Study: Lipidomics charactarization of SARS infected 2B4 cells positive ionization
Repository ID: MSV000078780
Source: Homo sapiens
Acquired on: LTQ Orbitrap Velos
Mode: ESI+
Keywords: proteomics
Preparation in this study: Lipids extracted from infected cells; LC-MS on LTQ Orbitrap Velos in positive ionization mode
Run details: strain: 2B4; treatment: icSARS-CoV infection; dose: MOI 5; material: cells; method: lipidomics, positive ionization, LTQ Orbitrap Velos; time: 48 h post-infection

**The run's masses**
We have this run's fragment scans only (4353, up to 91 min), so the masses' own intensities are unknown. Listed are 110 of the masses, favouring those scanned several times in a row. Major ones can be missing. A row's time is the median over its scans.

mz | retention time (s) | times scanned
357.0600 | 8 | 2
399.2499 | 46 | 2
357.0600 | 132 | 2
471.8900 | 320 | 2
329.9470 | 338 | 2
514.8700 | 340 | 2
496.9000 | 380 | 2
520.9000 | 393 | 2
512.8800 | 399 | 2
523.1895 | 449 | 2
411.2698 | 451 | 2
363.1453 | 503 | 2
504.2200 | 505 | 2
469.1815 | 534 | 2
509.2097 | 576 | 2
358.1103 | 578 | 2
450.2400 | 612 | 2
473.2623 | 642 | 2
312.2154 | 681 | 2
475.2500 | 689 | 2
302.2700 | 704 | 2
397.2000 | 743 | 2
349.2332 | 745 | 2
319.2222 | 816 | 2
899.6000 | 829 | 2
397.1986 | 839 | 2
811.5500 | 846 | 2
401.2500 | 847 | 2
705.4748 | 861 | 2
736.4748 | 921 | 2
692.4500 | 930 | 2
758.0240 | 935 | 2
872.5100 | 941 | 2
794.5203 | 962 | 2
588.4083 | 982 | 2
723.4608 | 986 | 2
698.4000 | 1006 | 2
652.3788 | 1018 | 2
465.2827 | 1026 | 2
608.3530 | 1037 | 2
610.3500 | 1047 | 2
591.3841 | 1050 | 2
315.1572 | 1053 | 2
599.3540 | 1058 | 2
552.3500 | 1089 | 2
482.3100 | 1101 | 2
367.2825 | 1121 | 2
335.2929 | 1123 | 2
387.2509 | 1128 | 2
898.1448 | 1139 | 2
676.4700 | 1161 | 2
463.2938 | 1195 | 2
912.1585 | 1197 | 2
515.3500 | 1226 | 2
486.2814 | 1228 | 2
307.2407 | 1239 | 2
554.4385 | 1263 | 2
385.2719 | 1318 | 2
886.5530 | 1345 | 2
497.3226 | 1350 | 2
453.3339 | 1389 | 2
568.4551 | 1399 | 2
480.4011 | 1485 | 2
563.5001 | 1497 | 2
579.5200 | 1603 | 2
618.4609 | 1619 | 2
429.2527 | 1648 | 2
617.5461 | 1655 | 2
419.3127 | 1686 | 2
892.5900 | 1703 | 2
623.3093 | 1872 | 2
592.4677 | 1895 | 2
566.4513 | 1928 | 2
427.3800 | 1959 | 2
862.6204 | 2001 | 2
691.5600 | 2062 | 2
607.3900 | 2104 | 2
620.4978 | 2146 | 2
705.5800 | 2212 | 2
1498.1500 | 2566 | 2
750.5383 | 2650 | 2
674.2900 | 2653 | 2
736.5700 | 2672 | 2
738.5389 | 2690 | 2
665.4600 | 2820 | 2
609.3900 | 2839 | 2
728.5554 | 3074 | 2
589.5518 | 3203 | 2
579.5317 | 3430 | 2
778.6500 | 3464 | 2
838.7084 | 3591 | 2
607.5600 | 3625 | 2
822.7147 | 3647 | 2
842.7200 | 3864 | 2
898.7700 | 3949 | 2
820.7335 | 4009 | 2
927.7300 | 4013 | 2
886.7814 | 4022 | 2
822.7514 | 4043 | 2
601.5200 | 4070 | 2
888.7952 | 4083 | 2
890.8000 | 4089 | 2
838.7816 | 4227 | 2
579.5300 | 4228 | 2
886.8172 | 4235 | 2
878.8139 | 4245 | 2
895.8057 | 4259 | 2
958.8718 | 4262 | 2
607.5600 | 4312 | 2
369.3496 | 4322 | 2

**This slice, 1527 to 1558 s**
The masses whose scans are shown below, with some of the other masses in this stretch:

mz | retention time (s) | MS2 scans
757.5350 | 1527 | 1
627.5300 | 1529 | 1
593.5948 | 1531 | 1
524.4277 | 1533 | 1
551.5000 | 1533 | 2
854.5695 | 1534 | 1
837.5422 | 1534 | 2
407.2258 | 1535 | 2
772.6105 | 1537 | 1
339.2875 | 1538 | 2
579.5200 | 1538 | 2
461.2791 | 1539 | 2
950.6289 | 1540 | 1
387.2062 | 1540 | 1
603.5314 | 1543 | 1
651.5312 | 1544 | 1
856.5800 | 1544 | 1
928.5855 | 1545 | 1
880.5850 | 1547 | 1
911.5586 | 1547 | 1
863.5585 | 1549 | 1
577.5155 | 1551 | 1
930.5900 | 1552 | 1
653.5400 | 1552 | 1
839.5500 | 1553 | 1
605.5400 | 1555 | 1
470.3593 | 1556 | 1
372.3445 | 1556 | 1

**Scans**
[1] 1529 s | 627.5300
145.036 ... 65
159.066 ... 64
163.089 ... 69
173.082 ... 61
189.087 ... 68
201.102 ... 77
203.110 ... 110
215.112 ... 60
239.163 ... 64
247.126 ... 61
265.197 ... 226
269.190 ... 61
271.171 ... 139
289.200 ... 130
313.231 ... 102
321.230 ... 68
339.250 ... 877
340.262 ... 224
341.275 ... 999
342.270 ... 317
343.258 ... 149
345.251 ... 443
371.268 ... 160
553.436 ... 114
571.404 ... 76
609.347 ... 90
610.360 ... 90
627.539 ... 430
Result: Tentative composition C41H71O4+. This scan alone may not settle the call. Much of the strong signal is not assigned to this ion.

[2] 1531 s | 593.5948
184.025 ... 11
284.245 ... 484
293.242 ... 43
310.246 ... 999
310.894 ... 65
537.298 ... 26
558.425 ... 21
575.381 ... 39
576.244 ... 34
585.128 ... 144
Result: Composition C38H77N2O2+; not identified further. This scan alone may not settle the call. Much of the strong signal is not assigned to this ion.

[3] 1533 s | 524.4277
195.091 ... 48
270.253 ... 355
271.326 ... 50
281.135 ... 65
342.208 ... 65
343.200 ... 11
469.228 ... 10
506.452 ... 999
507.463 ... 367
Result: Composition C31H58NO5+; not identified further. This scan alone may not settle the call.

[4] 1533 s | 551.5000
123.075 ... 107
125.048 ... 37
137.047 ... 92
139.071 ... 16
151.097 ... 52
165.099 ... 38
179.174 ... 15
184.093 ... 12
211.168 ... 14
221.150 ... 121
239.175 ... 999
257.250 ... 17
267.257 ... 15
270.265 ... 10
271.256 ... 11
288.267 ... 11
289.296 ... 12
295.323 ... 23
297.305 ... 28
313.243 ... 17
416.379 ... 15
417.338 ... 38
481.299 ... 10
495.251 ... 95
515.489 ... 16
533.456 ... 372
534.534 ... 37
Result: Composition C35H67O4+; not identified further. This scan alone may not settle the call.

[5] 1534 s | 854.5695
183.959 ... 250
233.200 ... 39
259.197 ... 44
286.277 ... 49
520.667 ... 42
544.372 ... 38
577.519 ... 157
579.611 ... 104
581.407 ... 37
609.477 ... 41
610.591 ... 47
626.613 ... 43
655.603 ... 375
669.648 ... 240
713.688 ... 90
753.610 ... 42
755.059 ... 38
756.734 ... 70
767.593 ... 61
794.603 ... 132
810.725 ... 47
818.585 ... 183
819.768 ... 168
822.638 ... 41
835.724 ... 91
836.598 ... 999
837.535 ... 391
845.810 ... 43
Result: Tentative composition C43H85NO13P+. This scan alone may not settle the call. Much of the strong signal is not assigned to this ion.

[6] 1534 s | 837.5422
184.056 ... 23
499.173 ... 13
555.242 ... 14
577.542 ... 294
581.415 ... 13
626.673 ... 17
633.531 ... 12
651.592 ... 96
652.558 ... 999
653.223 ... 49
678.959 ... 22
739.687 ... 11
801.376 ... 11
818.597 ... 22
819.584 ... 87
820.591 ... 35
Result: A weak lead: PI 34:1, C43H81O13P, [M+H]+. Another ion of the same compound would help confirm this. Confidence 0.57.
Assigned peaks:
- 651.592 C41H79O5+ (C2H3O8P lost)

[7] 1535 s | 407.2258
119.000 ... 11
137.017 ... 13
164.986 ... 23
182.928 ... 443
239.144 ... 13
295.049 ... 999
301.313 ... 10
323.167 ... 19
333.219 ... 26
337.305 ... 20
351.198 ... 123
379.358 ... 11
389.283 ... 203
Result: Tentative composition C20H39O4S2+. This scan alone may not settle the call. Much of the strong signal is not assigned to this ion.

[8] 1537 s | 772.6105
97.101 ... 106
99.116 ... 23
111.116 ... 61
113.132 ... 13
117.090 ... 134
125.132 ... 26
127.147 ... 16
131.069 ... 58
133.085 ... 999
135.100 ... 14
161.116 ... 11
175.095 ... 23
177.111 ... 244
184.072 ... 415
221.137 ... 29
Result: Small ions: 133.085 C6H13O3+, 117.090 C6H13O2+, 111.116 C8H15+, 97.101 C7H13+. Often a marker: 133.085 (polyethylene glycol unit); isomers are possible.

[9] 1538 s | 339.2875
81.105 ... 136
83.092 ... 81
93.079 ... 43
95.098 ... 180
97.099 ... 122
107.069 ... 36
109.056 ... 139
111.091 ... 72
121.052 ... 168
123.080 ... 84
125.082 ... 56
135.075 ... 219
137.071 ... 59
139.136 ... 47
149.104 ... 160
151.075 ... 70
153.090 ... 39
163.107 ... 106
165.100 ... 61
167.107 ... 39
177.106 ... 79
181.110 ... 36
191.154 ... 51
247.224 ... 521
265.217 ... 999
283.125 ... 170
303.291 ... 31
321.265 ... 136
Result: Tentative composition C21H39O3+. This scan alone may not settle the call. Much of the strong signal is not assigned to this ion.

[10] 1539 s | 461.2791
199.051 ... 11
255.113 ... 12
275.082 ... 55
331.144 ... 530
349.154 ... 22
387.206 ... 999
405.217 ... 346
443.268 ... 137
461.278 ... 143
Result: Candidate ion formulas, none certain: C27H42O4P+ 0.58. If right, neutral C27H41O4P, [M+H]+. Assuming C27H42O4P+: fragments: 443.268 C27H40O3P+, 405.217 C23H34O4P+, 387.206 C23H32O3P+, 331.144 C19H24O3P+, 275.082 C15H16O3P+. Neutral losses: H2O to 443.268, C4H8 to 405.217.

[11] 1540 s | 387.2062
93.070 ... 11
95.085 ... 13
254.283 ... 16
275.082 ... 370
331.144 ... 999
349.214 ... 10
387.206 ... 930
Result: Likely formula C24H31ClO2 ([M+H]+, ion C24H32ClO2+). Confidence 0.75. Likely class: Prenol lipids.
Assigned peaks:
- 387.206 C24H32ClO2+ (precursor)
- 331.144 C20H24ClO2+ (C4H8 lost)
- 275.082 C16H16ClO2+ (C8H16 lost)
Candidates for C24H31ClO2 [M+H]+, with the chance of each:
- CC(C)(C)C1=CC(=C2C=C(C(C)(C)C)C(=O)C(C(C)(C)C)=C2)C=C(Cl)C1=O (0.30)
- none of these (0.70)

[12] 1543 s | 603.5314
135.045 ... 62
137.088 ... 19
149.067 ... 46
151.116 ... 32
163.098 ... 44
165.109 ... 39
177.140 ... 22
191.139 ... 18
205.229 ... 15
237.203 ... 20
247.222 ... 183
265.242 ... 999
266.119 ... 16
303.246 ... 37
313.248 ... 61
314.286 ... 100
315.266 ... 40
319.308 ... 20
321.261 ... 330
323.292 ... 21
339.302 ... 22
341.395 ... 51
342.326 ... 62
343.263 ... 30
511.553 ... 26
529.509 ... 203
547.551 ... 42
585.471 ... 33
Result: Tentative composition C39H71O4+. Much of the strong signal is not assigned to this ion.

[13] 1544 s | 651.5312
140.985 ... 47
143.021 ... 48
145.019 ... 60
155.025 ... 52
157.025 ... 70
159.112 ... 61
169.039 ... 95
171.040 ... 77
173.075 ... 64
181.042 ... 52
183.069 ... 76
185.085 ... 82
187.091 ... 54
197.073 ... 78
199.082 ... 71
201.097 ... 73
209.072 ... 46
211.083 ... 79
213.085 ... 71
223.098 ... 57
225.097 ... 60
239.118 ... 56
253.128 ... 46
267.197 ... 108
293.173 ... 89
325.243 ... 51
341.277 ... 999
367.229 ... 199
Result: Composition C43H71O4+; not identified further. This scan alone may not settle the call. Much of the strong signal is not assigned to this ion.

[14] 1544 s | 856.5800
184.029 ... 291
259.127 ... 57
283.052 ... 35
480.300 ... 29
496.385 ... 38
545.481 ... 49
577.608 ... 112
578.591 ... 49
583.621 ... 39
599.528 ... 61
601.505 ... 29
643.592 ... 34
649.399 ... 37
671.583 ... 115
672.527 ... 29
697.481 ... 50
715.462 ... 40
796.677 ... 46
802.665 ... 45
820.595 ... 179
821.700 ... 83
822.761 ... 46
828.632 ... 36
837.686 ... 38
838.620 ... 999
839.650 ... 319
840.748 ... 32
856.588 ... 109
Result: Tentative composition C43H85NO13P+. The selected precursor is its M+2 isotope peak.

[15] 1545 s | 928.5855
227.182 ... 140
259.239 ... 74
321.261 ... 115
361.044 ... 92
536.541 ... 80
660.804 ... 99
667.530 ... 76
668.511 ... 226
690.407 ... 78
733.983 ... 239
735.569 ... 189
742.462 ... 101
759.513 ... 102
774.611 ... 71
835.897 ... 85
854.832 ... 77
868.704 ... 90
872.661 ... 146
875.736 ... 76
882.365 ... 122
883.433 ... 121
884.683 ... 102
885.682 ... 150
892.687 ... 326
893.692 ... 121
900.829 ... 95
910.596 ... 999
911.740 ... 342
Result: Tentative composition C49H87NO13P+. Much of the strong signal is not assigned to this ion.

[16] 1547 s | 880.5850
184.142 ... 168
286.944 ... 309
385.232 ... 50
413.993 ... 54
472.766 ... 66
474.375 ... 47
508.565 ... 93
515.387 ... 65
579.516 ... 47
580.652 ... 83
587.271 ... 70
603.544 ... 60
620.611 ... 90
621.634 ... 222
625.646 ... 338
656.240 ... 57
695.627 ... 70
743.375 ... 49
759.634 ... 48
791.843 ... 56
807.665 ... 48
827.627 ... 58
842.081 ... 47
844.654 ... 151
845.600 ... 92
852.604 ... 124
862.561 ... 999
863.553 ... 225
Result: Tentative composition C45H87NO13P+. Another ion of the same compound would help confirm this.

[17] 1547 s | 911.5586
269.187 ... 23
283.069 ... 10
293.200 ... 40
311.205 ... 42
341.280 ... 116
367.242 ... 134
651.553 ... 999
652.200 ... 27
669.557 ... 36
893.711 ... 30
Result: Likely formula C49H83O13P ([M+H]+, ion C49H84O13P+). Confidence 0.87. Likely class: Glycerophospholipids. This scan alone may not settle the call.
Assigned peaks:
- 651.553 C40H75O6+
- 367.242 C28H31+
- 311.205 C14H31O7+

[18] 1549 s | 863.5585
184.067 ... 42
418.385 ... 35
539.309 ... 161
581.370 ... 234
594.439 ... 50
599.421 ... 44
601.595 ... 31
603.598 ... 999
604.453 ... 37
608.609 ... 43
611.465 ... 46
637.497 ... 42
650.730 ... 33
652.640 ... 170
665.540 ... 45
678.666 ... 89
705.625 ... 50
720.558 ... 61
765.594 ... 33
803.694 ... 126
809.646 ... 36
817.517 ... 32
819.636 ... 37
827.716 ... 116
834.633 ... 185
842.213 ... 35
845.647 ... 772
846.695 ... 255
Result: Tentative composition C45H84O13P+. This scan alone may not settle the call.

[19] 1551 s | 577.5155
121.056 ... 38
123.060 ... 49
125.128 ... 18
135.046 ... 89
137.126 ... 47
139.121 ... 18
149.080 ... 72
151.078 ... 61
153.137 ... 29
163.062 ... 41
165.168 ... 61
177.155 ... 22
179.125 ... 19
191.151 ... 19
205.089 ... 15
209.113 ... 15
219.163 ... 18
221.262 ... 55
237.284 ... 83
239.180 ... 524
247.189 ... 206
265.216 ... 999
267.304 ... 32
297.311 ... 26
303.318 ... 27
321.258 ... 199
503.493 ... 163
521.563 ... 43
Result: Likely formula C37H70O5 ([M+H-H2O]+, ion C37H69O4+). Confidence 0.87. Likely class: Glycerolipids. This scan alone may not settle the call.
Assigned peaks:
- 265.216 C17H29O2+
- 247.189 C13H27O4+
- 149.080 C6H13O4+

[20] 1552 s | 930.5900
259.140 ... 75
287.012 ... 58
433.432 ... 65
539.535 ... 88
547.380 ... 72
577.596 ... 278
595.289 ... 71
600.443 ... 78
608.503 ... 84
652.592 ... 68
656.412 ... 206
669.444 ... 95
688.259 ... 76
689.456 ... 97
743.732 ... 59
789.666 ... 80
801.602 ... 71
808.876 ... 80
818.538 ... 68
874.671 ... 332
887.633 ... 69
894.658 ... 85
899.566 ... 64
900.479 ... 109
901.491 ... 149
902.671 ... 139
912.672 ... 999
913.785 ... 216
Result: Tentative composition C49H87NO13P+. The selected precursor is its M+2 isotope peak.

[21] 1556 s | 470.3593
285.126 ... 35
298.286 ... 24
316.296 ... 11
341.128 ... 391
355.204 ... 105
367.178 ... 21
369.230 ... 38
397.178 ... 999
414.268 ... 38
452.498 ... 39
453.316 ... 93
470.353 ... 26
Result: Tentative composition C30H48NO3+. This scan alone may not settle the call. Much of the strong signal is not assigned to this ion.

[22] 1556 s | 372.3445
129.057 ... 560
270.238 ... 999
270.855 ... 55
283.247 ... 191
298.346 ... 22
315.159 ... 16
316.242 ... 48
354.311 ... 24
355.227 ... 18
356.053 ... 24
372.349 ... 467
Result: Tentative composition C22H46NO3+. This scan alone may not settle the call. Much of the strong signal is not assigned to this ion.

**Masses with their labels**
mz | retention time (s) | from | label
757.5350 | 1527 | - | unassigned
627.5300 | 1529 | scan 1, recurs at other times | tentatively C41H71O4+ (the spectrum may be mixed) (perhaps background, or a peak's tail)
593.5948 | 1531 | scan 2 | probably C38H77N2O2+ (the spectrum may be mixed)
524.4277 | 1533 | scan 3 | probably C31H58NO5+
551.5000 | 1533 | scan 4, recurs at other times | probably C35H67O4+ (perhaps background, or a peak's tail)
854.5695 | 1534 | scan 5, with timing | probably [M+NH4]+ of the molecule that gives 837.5422 (tentatively PI 34:1)
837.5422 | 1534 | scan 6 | tentatively PI 34:1, C43H81O13P [M+H]+
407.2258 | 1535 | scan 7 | tentatively C20H39O4S2+ (the spectrum may be mixed)
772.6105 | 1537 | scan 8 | unassigned
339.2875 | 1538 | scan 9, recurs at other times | tentatively C21H39O3+ (the spectrum may be mixed) (perhaps background, or a peak's tail)
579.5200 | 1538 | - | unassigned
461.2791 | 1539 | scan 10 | unassigned
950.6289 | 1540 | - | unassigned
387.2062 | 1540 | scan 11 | probably C24H31ClO2 [M+H]+
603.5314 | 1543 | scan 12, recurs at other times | tentatively C39H71O4+ (the spectrum may be mixed) (perhaps background, or a peak's tail)
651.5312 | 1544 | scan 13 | probably C43H71O4+ (the spectrum may be mixed)
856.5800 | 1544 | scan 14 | perhaps an isotope peak of C43H85NO13P+
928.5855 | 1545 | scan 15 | tentatively C49H87NO13P+ (the spectrum may be mixed)
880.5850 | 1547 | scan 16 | tentatively C45H87NO13P+
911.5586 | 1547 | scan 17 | probably C49H83O13P [M+H]+
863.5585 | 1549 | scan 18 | tentatively C45H84O13P+
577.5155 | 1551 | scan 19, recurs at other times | probably C37H70O5 [M+H-H2O]+ (perhaps background, or a peak's tail)
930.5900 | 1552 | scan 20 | perhaps an isotope peak of C49H87NO13P+
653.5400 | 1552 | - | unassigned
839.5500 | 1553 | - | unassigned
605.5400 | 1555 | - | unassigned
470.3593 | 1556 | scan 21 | tentatively C30H48NO3+ (the spectrum may be mixed)
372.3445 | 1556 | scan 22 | tentatively C22H46NO3+ (the spectrum may be mixed)

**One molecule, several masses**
- At 1534 s, 2 masses probably come from one molecule, tentatively PI 34:1 (C43H81O13P): 837.5422 [M+H]+ and 854.5695 [M+NH4]+.